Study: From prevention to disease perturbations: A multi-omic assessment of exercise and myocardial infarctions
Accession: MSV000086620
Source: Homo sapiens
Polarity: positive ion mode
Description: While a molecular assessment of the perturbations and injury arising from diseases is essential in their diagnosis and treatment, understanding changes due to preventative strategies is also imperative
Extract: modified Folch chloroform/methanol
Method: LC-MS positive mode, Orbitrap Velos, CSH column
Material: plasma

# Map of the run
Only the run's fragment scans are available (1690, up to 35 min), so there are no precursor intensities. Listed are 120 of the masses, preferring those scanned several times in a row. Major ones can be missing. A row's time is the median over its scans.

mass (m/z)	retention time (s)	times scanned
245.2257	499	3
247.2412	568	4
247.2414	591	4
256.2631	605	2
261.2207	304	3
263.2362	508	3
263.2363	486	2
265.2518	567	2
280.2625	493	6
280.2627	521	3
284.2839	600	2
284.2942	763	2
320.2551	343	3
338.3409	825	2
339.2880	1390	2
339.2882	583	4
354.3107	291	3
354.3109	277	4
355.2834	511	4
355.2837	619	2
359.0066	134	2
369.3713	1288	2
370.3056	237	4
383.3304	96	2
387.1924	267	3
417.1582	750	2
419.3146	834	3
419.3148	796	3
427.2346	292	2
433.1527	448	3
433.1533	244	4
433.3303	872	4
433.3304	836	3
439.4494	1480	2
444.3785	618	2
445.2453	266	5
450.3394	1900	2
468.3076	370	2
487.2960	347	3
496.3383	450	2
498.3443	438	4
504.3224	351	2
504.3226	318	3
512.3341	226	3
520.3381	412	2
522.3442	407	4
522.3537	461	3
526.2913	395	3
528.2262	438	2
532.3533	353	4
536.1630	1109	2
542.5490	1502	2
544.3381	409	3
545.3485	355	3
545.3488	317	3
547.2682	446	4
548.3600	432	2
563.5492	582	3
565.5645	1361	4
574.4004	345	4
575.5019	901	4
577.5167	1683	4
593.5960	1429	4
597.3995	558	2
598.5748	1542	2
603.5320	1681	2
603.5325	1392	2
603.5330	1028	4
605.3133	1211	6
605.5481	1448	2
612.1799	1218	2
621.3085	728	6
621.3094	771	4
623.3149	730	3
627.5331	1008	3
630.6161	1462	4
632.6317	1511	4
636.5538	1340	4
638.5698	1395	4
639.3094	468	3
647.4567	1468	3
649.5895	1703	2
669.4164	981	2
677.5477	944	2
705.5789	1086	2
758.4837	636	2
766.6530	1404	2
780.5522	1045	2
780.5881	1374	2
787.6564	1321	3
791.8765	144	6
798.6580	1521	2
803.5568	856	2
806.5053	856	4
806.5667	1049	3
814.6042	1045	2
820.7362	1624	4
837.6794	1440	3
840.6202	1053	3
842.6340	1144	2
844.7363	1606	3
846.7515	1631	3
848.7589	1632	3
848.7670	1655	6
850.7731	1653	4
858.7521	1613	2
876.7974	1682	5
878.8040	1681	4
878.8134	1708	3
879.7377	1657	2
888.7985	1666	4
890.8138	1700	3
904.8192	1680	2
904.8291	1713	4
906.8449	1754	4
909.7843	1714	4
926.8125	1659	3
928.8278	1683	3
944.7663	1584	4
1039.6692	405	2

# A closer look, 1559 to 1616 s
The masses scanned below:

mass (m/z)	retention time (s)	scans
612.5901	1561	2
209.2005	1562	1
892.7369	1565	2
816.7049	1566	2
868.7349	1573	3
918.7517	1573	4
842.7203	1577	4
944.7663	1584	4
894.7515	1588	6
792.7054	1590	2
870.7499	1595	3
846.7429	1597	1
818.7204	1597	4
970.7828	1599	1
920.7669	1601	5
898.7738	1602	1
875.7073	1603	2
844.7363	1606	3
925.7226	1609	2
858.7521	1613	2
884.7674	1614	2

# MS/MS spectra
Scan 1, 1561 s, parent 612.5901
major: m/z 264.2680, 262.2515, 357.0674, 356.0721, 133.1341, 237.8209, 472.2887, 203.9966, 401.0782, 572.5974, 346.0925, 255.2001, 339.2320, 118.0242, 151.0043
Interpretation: Ion formula probably C38H78NO4+.

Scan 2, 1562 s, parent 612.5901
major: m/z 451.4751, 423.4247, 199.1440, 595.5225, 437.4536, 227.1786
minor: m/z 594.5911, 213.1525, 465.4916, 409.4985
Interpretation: Ion formula probably C38H78NO4+.

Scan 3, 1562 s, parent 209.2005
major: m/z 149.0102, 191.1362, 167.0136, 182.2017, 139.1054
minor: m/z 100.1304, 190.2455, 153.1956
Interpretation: Composition C13H25N2+; not identified further. A better scan would help confirm this. Much of the strong signal is not assigned to this ion.

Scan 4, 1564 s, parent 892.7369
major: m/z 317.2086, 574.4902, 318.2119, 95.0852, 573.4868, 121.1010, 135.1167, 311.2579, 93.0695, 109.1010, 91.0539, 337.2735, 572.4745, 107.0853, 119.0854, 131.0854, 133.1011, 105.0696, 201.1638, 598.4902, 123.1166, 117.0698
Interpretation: Composition C57H98NO6+; not identified further. Likely class: Glycerolipids.

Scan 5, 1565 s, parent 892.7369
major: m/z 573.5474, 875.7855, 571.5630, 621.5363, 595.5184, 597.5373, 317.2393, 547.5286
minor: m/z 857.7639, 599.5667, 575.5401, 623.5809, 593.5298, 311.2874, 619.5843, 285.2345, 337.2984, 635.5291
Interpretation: Ion formula probably C57H98NO6+.

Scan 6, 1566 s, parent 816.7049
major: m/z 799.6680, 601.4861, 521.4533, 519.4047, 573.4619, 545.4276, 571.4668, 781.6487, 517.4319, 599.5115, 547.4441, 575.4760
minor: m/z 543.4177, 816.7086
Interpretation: Composition C51H94NO6+; not identified further.

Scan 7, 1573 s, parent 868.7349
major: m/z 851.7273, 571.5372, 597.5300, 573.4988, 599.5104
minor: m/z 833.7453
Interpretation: Ion formula probably C55H98NO6+. Much of the strong signal is not assigned to this ion.

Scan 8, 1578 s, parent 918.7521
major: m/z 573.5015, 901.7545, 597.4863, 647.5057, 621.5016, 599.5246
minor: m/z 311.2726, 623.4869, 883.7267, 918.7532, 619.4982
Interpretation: Composition C59H100NO6+; not identified further. Likely class: Glycerolipids. A better scan would help confirm this.

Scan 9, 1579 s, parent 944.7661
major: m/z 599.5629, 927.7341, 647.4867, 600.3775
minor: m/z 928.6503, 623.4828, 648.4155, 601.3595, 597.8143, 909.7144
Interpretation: Ion formula probably C61H102NO6+.

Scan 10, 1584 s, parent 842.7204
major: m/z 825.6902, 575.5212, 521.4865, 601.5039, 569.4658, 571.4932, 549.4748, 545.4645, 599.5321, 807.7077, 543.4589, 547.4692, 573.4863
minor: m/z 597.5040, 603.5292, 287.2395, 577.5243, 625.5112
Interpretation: Composition C53H96NO6+; not identified further.

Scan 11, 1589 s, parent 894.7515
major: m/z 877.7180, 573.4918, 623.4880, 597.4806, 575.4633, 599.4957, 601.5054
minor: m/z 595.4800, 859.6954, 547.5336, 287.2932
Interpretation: Composition C57H100NO6+; not identified further.

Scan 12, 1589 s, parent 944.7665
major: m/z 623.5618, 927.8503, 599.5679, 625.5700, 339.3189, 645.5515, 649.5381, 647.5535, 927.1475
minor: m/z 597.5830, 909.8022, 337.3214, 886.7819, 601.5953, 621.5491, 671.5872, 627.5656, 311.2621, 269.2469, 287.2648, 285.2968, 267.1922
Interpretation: Likely formula C61H98O6 ([M+NH4]+, ion C61H102NO6+).

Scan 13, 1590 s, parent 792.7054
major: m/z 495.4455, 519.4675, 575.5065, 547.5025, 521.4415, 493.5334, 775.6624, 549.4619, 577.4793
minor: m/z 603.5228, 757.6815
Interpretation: Composition C49H94NO6+; not identified further.

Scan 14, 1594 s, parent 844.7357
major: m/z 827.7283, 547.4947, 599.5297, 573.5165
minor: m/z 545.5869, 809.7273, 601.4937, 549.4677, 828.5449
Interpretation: Ion formula probably C53H98NO6+.

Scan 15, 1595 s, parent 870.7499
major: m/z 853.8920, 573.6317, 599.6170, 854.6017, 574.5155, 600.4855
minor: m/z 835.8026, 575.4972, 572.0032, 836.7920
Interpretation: Ion formula probably C55H100NO6+. A better scan would help confirm this. Much of the strong signal is not assigned to this ion.

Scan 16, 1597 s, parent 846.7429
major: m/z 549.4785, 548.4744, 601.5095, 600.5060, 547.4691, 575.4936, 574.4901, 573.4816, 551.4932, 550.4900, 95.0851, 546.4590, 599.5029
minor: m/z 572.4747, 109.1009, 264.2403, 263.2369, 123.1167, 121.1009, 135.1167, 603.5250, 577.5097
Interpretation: Composition C53H98NO6+; not identified further. The selected precursor is its M+2 isotope peak.

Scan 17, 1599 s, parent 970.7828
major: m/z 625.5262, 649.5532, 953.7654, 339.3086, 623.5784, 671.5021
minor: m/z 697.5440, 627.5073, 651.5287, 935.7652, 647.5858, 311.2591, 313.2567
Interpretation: Composition C63H104NO6+; not identified further. Likely class: Glycerolipids.

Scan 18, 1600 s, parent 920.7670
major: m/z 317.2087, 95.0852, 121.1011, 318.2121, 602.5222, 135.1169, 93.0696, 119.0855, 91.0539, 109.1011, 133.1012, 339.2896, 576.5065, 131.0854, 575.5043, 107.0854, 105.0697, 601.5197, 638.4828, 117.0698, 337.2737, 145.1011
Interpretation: Composition C59H102NO6+; not identified further. Likely class: Glycerolipids.

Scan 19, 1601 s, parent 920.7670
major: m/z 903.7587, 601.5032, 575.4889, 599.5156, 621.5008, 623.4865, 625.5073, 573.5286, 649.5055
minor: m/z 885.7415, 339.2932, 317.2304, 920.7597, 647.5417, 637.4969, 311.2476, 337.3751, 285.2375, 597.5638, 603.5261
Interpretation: Ion formula probably C59H102NO6+. Likely class: Glycerolipids.

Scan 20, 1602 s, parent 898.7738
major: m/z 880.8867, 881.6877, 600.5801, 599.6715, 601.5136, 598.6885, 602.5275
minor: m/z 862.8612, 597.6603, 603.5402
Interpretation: Ion formula probably C57H102NO6+. The selected precursor is its M+2 isotope peak.

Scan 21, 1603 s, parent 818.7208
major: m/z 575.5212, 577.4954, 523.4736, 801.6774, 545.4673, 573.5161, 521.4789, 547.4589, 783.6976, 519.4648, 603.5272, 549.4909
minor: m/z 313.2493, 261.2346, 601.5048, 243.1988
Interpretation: Ion formula probably C51H96NO6+.

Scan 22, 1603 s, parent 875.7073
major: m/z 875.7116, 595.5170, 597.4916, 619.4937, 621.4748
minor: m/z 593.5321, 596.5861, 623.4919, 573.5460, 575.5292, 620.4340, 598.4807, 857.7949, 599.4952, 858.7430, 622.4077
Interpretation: Composition C55H96NaO6+; not identified further. A better scan would help confirm this.

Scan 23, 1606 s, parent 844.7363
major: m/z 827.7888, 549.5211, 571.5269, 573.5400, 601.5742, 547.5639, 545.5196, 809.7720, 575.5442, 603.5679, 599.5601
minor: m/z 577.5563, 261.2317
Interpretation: Ion formula probably C53H98NO6+. A better scan would help confirm this.

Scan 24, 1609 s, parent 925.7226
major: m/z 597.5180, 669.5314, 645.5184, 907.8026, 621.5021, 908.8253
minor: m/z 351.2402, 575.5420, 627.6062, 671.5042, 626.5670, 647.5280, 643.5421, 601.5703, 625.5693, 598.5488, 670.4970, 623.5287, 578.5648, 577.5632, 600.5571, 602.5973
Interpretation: Composition C59H98NaO6+; not identified further. A better scan would help confirm this.

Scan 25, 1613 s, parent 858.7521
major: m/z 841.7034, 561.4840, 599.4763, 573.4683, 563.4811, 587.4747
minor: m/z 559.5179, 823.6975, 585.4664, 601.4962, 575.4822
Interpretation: Composition C54H100NO6+; not identified further. Much of the strong signal is not assigned to this ion.

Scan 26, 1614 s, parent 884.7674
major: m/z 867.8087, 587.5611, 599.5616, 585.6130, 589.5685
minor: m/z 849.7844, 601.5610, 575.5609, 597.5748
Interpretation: Ion formula probably C56H102NO6+. A better scan would help confirm this.

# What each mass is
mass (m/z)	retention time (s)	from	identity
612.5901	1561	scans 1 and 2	tentatively C38H78NO4+
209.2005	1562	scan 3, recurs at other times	probably C13H25N2+ (the spectrum may be mixed) (perhaps background, or a peak's tail)
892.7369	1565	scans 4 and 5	C57H98NO6+
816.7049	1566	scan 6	probably C51H94NO6+
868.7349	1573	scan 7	tentatively C55H98NO6+ (the spectrum may be mixed)
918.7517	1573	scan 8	probably C59H100NO6+
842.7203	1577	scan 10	probably C53H96NO6+
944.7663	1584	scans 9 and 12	probably C61H98O6 [M+NH4]+
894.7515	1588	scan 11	probably C57H100NO6+
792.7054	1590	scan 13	probably C49H94NO6+
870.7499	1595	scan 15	tentatively C55H100NO6+ (the spectrum may be mixed)
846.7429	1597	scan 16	perhaps an isotope peak of C53H98NO6+
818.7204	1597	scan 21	tentatively C51H96NO6+
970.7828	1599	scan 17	C63H104NO6+
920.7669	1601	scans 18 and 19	C59H102NO6+
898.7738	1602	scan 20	perhaps an isotope peak of C57H102NO6+
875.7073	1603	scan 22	probably C55H96NaO6+
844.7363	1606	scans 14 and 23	tentatively C53H98NO6+
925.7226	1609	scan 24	probably C59H98NaO6+
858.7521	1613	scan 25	probably C54H100NO6+ (the spectrum may be mixed)
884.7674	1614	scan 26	tentatively C56H102NO6+